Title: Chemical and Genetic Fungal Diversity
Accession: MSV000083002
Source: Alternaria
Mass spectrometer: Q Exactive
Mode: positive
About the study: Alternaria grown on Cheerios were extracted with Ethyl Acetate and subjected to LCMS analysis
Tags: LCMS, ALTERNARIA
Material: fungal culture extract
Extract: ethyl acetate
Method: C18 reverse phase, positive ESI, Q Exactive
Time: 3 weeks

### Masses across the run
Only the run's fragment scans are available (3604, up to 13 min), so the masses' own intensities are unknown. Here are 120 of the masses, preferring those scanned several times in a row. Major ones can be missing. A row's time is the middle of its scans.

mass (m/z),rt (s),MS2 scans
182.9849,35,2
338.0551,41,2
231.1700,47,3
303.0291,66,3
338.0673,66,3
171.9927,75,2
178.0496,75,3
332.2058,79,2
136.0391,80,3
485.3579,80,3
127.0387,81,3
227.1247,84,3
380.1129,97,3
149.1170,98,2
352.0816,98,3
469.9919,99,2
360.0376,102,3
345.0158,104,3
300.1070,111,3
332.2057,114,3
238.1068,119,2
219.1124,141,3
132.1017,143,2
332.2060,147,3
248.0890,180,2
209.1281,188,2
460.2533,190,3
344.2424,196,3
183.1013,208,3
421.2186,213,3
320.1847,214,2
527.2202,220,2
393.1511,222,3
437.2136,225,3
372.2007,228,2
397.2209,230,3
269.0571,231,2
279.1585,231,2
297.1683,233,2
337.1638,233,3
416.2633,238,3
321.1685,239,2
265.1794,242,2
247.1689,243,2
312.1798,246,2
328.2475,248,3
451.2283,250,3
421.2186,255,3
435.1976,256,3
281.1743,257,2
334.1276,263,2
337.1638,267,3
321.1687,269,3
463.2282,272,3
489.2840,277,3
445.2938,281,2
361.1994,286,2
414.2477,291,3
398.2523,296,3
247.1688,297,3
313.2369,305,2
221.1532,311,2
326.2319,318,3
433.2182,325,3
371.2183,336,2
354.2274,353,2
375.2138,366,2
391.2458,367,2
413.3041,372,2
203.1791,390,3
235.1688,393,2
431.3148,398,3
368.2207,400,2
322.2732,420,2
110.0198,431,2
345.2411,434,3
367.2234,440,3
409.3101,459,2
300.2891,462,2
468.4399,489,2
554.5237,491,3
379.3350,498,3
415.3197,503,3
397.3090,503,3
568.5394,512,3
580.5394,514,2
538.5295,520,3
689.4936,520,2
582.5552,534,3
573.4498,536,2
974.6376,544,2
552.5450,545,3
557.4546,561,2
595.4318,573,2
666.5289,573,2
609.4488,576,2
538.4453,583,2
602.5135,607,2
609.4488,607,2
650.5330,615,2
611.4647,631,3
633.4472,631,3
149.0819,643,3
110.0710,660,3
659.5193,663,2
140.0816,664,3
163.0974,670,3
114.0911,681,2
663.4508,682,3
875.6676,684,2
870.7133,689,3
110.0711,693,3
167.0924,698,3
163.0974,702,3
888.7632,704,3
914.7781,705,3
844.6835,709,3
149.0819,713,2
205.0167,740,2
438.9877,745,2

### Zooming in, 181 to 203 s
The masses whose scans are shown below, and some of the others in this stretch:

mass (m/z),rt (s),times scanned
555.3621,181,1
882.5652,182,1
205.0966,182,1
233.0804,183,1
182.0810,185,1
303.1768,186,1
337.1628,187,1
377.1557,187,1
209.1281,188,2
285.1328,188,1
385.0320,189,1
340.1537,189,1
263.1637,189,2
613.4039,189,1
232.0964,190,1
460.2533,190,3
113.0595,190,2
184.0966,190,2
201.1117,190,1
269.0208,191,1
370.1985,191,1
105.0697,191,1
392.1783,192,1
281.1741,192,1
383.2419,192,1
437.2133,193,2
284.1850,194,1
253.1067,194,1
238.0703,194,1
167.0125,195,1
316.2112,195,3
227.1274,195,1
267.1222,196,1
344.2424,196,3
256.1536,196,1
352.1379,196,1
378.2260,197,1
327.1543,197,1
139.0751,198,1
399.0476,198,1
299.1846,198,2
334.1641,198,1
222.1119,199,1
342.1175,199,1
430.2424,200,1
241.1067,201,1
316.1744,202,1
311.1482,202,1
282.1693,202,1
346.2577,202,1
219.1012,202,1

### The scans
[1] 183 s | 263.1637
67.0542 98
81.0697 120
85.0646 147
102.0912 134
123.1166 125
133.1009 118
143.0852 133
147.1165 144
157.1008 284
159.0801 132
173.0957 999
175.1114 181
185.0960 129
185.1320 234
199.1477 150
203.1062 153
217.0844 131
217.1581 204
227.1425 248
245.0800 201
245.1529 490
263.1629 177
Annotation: The ion is C16H23O3+.
Assigned peaks:
m/z 263.1629 C16H23O3+ precursor
m/z 245.1529 C16H21O2+ (H2O lost)
m/z 227.1425 C16H19O+ (2 H2O lost)
m/z 217.1581 C15H21O+ (CH2O2 lost)
m/z 203.1062 C13H15O2+ (C3H8O lost)
m/z 199.1477 C15H19+ (CH2O2 + H2O lost)
m/z 185.1320 C14H17+ (C2H6O3 lost)
m/z 185.0960 C13H13O+
m/z 175.1114 C12H15O+ (C4H8O2 lost)
m/z 173.0957 C12H13O+ (C4H10O2 lost)
m/z 159.0801 C11H11O+
m/z 157.1008 C12H13+
m/z 143.0852 C11H11+
m/z 123.1166 C9H15+
m/z 85.0646 C5H9O+
m/z 81.0697 C6H9+
m/z 67.0542 C5H7+

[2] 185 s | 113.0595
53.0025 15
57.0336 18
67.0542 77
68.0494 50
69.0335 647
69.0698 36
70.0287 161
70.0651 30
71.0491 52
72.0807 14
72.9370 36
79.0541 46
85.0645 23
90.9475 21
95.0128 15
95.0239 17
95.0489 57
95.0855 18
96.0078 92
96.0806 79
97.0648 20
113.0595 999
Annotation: The ion is C6H9O2+. May be an in-source fragment.
Assigned peaks:
m/z 113.0595 C6H9O2+ precursor
m/z 95.0489 C6H7O+ (H2O lost)
m/z 71.0491 C4H7O+ (C2H2O lost)
m/z 69.0698 C5H9+ (CO2 lost)
m/z 69.0335 C4H5O+ (C2H4O lost)
m/z 67.0542 C5H7+ (CH2O2 lost)

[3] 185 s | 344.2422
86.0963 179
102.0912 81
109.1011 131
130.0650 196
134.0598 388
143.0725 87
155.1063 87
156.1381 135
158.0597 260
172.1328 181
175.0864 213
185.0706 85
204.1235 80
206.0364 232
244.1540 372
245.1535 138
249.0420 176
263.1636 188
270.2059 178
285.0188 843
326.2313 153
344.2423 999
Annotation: Best ion formula, uncertain: C18H34NO5+. This scan alone may not settle the call.
Assigned peaks:
m/z 344.2423 C18H34NO5+ precursor
m/z 326.2313 C18H32NO4+ (H2O lost)
m/z 270.2059 C15H28NO3+ (C3H6O2 lost)
m/z 263.1636 C16H23O3+
m/z 245.1535 C16H21O2+
m/z 244.1540 C12H22NO4+
m/z 204.1235 C9H18NO4+
m/z 172.1328 C9H18NO2+
m/z 158.0597 C10H8NO+
m/z 156.1381 C9H18NO+
m/z 155.1063 C9H15O2+
m/z 143.0725 C10H9N+•
m/z 134.0598 C8H8NO+
m/z 130.0650 C9H8N+
m/z 109.1011 C8H13+
m/z 102.0912 C5H12NO+
m/z 86.0963 C5H12N+

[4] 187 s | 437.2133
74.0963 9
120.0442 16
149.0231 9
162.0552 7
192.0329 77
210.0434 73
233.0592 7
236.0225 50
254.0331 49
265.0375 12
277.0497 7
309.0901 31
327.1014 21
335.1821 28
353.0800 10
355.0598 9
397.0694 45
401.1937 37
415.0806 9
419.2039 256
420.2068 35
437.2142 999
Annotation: The ion is C21H34NaO8+.
Assigned peaks:
m/z 437.2142 C21H34NaO8+ precursor
m/z 419.2039 C21H32NaO7+ (H2O lost)
m/z 335.1821 C17H28NaO5+

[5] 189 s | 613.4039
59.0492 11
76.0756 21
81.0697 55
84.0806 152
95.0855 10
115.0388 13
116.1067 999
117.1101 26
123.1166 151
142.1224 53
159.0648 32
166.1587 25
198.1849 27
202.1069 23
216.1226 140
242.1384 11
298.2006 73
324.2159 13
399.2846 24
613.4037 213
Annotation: Best ion formula, uncertain: C32H57N2O9+.
Assigned peaks:
m/z 613.4037 C32H57N2O9+ precursor
m/z 298.2006 C16H28NO4+
m/z 216.1226 C10H18NO4+
m/z 142.1224 C8H16NO+
m/z 123.1166 C9H15+
m/z 116.1067 C6H14NO+
m/z 84.0806 C5H10N+
m/z 81.0697 C6H9+

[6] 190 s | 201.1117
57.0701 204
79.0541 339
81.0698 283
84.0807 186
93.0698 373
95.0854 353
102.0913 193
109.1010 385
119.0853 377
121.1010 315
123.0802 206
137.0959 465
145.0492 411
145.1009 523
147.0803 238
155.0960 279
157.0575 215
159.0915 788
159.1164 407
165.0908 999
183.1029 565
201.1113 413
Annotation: Losses from the precursor: 2 H2O to 165.0908, 3 H2O to 147.0803, C4H8 to 145.0492, CH2O2 + H2O to 137.0959. Low-mass fragments fit 159.0915 C10H11N2+, 145.0492 C6H9O4+, 137.0959 C9H13O+, 123.0802 C8H11O+, 109.1010 C8H13+, 95.0854 C7H11+, 93.0698 C7H9+, 84.0807 C5H10N+, 81.0698 C6H9+, 79.0541 C6H7+, 57.0701 C4H9+. No formula scored well. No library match.

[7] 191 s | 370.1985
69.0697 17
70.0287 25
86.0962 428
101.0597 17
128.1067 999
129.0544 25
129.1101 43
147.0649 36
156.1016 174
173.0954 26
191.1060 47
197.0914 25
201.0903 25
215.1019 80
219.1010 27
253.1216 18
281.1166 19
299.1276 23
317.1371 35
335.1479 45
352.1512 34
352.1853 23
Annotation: Low-mass fragments fit 156.1016 C8H14NO2+, 128.1067 C7H14NO+, 86.0962 C5H12N+. Formula candidates: C15H33NO7P+ 0.16. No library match.

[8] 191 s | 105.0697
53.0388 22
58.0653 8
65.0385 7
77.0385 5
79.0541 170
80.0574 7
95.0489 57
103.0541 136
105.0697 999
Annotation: The ion is C8H9+.

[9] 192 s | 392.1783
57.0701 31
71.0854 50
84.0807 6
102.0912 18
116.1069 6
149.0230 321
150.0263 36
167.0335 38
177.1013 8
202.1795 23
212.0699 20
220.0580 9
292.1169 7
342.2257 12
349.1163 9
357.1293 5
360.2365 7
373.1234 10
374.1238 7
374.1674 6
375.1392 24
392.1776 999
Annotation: Ion C17H27N3NaO6+, likely [M+Na]+ of C17H27N3O6; structure open. This ion alone may not settle the call.
Assigned peaks:
m/z 392.1776 C17H27N3NaO6+ precursor
m/z 212.0699 C13H10NO2+
m/z 202.1795 C11H24NO2+
m/z 167.0335 C8H7O4+
m/z 149.0230 C8H5O3+
m/z 102.0912 C5H12NO+
m/z 71.0854 C5H11+
m/z 57.0701 C4H9+

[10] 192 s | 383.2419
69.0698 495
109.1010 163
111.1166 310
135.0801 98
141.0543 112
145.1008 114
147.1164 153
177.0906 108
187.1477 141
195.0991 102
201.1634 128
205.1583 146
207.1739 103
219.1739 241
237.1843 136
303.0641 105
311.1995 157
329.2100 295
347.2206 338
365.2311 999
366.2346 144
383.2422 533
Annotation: The ion is C21H35O6+.
Assigned peaks:
m/z 383.2422 C21H35O6+ precursor
m/z 365.2311 C21H33O5+ (H2O lost)
m/z 347.2206 C21H31O4+ (2 H2O lost)
m/z 329.2100 C21H29O3+ (3 H2O lost)
m/z 311.1995 C21H27O2+
m/z 237.1843 C15H25O2+
m/z 219.1739 C15H23O+
m/z 207.1739 C14H23O+
m/z 205.1583 C14H21O+
m/z 201.1634 C15H21+
m/z 187.1477 C14H19+
m/z 177.0906 C11H13O2+
m/z 145.1008 C11H13+
m/z 141.0543 C7H9O3+
m/z 135.0801 C9H11O+
m/z 111.1166 C8H15+
m/z 109.1010 C8H13+
m/z 69.0698 C5H9+

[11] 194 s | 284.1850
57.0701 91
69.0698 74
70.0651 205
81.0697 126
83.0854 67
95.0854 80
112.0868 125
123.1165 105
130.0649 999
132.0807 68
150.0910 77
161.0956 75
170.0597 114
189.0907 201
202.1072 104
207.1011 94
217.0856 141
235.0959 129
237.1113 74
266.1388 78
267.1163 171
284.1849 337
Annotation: Best ion formula, uncertain: C15H26NO4+.
Assigned peaks:
m/z 284.1849 C15H26NO4+ precursor
m/z 207.1011 C12H15O3+
m/z 202.1072 C9H16NO4+ (C6H10 lost)
m/z 189.0907 C12H13O2+
m/z 150.0910 C9H12NO+
m/z 123.1165 C9H15+
m/z 95.0854 C7H11+
m/z 83.0854 C6H11+
m/z 81.0697 C6H9+
m/z 69.0698 C5H9+
m/z 57.0701 C4H9+

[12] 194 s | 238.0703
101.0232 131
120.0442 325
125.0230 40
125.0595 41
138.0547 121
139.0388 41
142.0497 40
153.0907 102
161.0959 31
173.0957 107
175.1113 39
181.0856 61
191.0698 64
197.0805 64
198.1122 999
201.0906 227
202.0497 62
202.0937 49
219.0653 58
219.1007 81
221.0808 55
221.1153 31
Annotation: Ion C11H12NO5+, likely [M+H]+ of C11H11NO5; structure open. Some main peaks are unassigned, so the spectrum may be mixed.

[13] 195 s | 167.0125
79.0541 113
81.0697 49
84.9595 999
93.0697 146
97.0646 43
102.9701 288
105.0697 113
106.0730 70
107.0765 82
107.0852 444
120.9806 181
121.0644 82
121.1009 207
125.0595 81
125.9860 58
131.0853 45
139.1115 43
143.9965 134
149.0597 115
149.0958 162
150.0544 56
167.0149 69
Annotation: Reads as inorganic or metal-containing ion. This scan alone may not settle the call.

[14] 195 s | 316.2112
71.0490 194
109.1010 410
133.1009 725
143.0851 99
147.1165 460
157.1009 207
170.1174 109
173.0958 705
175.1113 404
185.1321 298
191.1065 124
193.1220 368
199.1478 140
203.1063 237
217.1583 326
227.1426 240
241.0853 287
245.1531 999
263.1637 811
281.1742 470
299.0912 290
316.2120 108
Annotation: Ion C16H30NO5+, likely [M+NH4]+ of C16H26O5; structure open.
Assigned peaks:
m/z 316.2120 C16H30NO5+ precursor
m/z 281.1742 C16H25O4+ (H2O + NH3 lost)
m/z 263.1637 C16H23O3+ (2 H2O + NH3 lost)
m/z 245.1531 C16H21O2+
m/z 227.1426 C16H19O+
m/z 217.1583 C15H21O+
m/z 203.1063 C13H15O2+
m/z 199.1478 C15H19+
m/z 185.1321 C14H17+
m/z 173.0958 C12H13O+
m/z 170.1174 C9H16NO2+
m/z 157.1009 C12H13+
m/z 143.0851 C11H11+
m/z 109.1010 C8H13+
m/z 71.0490 C4H7O+

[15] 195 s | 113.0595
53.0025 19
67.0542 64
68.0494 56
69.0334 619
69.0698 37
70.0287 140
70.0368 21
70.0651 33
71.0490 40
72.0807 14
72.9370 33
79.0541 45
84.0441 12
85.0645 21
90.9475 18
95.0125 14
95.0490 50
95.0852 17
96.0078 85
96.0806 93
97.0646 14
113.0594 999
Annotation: The ion is C6H9O2+.
Ranked candidates for C6H10O3 [M+H-H2O]+:
(Hydroxyethyl)methacrylate, C=C(C)C(=O)OCCO, p=0.39
none of these, p=0.61
Assigned peaks:
m/z 113.0594 C6H9O2+ precursor
m/z 95.0490 C6H7O+ (H2O lost)
m/z 71.0490 C4H7O+ (C2H2O lost)
m/z 69.0698 C5H9+ (CO2 lost)
m/z 69.0334 C4H5O+ (C2H4O lost)
m/z 67.0542 C5H7+ (CH2O2 lost)

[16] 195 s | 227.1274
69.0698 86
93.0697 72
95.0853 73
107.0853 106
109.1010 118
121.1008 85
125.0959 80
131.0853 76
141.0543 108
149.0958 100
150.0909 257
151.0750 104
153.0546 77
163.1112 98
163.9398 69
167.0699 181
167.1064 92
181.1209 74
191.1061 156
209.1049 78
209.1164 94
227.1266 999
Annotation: Ion C12H19O4+, likely [M+H]+ of C12H18O4; structure open.
Assigned peaks:
m/z 227.1266 C12H19O4+ precursor
m/z 209.1164 C12H17O3+ (H2O lost)
m/z 191.1061 C12H15O2+ (2 H2O lost)
m/z 181.1209 C11H17O2+ (CH2O2 lost)
m/z 167.1064 C10H15O2+ (C2H4O2 lost)
m/z 167.0699 C9H11O3+ (C3H8O lost)
m/z 163.1112 C11H15O+ (CH2O2 + H2O lost)
m/z 153.0546 C8H9O3+ (C4H10O lost)
m/z 151.0750 C9H11O2+ (C3H8O2 lost)
m/z 149.0958 C10H13O+ (C2H6O3 lost)
m/z 141.0543 C7H9O3+ (C5H10O lost)
m/z 131.0853 C10H11+
m/z 125.0959 C8H13O+
m/z 109.1010 C8H13+
m/z 107.0853 C8H11+
m/z 95.0853 C7H11+
m/z 93.0697 C7H9+
m/z 69.0698 C5H9+

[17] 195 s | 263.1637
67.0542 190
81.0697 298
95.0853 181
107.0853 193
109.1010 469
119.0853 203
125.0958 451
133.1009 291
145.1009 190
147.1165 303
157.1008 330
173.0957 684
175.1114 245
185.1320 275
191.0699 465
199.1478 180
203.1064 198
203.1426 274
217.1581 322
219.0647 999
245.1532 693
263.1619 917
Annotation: Losses from the precursor: H2O to 245.1532, CH2O2 to 217.1581, C2H4O2 to 203.1426, CH2O2 + H2O to 199.1478. Low-mass fragments fit 157.1008 C12H13+, 145.1009 C11H13+, 125.0958 C8H13O+, 119.0853 C9H11+, 109.1010 C8H13+, 107.0853 C8H11+, 95.0853 C7H11+, 81.0697 C6H9+, 67.0542 C5H7+. No formula scored well. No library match.

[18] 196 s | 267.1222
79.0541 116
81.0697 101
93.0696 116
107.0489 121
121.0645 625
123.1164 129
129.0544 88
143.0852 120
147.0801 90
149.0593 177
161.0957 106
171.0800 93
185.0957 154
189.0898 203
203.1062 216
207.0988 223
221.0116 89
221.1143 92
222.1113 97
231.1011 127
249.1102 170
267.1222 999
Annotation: Ion C14H19O5+, likely [M+H]+ of C14H18O5; structure open.
Assigned peaks:
m/z 267.1222 C14H19O5+ precursor
m/z 231.1011 C14H15O3+ (2 H2O lost)
m/z 203.1062 C13H15O2+ (CH2O2 + H2O lost)
m/z 189.0898 C12H13O2+ (C2H6O3 lost)
m/z 185.0957 C13H13O+
m/z 171.0800 C12H11O+
m/z 161.0957 C11H13O+
m/z 149.0593 C9H9O2+
m/z 147.0801 C10H11O+
m/z 143.0852 C11H11+
m/z 129.0544 C6H9O3+
m/z 123.1164 C9H15+
m/z 121.0645 C8H9O+
m/z 107.0489 C7H7O+
m/z 93.0696 C7H9+
m/z 81.0697 C6H9+
m/z 79.0541 C6H7+

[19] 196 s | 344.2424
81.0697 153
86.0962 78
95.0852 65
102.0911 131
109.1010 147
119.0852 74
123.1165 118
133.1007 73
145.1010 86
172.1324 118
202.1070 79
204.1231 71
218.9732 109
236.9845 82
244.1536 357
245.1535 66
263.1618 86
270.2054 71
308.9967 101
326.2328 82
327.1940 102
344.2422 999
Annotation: The ion is C18H34NO5+.
Assigned peaks:
m/z 344.2422 C18H34NO5+ precursor
m/z 326.2328 C18H32NO4+ (H2O lost)
m/z 270.2054 C15H28NO3+ (C3H6O2 lost)
m/z 245.1535 C16H21O2+
m/z 244.1536 C12H22NO4+
m/z 204.1231 C9H18NO4+
m/z 202.1070 C9H16NO4+
m/z 172.1324 C9H18NO2+
m/z 145.1010 C11H13+
m/z 123.1165 C9H15+
m/z 119.0852 C9H11+
m/z 109.1010 C8H13+
m/z 102.0911 C5H12NO+
m/z 95.0852 C7H11+
m/z 86.0962 C5H12N+
m/z 81.0697 C6H9+

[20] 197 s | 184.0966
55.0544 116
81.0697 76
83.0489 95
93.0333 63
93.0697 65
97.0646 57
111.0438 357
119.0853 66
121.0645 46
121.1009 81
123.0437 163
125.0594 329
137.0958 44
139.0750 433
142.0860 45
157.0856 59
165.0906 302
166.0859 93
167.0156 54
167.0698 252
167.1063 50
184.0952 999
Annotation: Ion C9H14NO3+, likely [M+H]+ of C9H13NO3; structure open.
Ranked candidates for C9H13NO3 [M+H]+:
3-Aipta, CC(=O)C1=C(O)C(C(C)C)NC1=O, p=0.19
none of these, p=0.81
Assigned peaks:
m/z 184.0952 C9H14NO3+ precursor
m/z 167.0698 C9H11O3+ (NH3 lost)
m/z 166.0859 C9H12NO2+ (H2O lost)
m/z 157.0856 C8H13O3+ (HCN lost)
m/z 142.0860 C7H12NO2+ (C2H2O lost)
m/z 139.0750 C8H11O2+ (CH3NO lost)
m/z 125.0594 C7H9O2+ (C2H5NO lost)
m/z 123.0437 C7H7O2+ (C2H7NO lost)
m/z 121.0645 C8H9O+ (CH5NO2 lost)
m/z 111.0438 C6H7O2+ (C3H7NO lost)
m/z 97.0646 C6H9O+ (C3H5NO2 lost)
m/z 93.0697 C7H9+ (C2H5NO3 lost)
m/z 93.0333 C6H5O+ (C3H9NO2 lost)
m/z 83.0489 C5H7O+
m/z 81.0697 C6H9+
m/z 55.0544 C4H7+

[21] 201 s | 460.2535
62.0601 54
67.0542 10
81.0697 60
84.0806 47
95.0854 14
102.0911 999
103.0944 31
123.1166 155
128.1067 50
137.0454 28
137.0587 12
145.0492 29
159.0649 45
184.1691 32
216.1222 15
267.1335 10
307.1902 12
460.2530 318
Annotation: Best ion formula, uncertain: C22H38NO9+. This scan alone may not settle the call.
Assigned peaks:
m/z 460.2530 C22H38NO9+ precursor
m/z 159.0649 C7H11O4+
m/z 128.1067 C7H14NO+
m/z 123.1166 C9H15+
m/z 102.0911 C5H12NO+
m/z 84.0806 C5H10N+
m/z 81.0697 C6H9+
m/z 62.0601 C2H8NO+

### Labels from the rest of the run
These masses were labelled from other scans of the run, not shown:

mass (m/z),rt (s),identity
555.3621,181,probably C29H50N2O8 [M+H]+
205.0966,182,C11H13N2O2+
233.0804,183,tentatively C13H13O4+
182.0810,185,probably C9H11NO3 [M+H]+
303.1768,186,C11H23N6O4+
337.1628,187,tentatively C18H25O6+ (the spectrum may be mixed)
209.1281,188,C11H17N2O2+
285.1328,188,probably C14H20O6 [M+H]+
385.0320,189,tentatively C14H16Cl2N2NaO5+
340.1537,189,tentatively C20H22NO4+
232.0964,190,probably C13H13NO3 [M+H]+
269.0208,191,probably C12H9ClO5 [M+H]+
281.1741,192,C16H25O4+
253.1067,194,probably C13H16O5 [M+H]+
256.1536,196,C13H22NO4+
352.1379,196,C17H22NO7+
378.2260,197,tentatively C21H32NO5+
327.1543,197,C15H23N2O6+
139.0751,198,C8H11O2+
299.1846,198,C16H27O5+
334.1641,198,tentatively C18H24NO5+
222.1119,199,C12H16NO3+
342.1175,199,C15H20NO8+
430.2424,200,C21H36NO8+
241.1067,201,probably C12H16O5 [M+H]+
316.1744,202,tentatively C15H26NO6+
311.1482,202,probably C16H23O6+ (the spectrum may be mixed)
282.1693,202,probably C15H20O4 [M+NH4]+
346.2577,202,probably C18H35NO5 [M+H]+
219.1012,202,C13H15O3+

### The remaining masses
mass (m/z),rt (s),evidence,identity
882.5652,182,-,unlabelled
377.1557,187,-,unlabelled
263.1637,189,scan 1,C16H23O3+
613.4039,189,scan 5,tentatively C32H57N2O9+
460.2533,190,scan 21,tentatively C22H38NO9+
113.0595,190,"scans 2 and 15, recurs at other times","C6H9O2+ (perhaps background, or a peak's tail)"
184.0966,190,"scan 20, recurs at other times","probably C9H13NO3 [M+H]+ (perhaps background, or a peak's tail)"
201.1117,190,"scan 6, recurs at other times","unlabelled (perhaps background, or a peak's tail)"
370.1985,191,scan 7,unlabelled
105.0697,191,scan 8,probably C8H9+
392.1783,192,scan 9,probably C17H27N3O6 [M+Na]+
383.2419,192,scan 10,C21H35O6+
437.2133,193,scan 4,C21H34NaO8+
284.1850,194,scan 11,tentatively C15H26NO4+
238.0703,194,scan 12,probably C11H11NO5 [M+H]+ (the spectrum may be mixed)
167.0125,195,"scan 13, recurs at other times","probably an inorganic or metal-containing ion (perhaps background, or a peak's tail)"
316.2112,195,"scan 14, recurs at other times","probably C16H26O5 [M+NH4]+ (perhaps background, or a peak's tail)"
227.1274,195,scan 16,probably C12H18O4 [M+H]+
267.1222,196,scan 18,probably C14H18O5 [M+H]+
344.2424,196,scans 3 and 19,tentatively C18H34NO5+
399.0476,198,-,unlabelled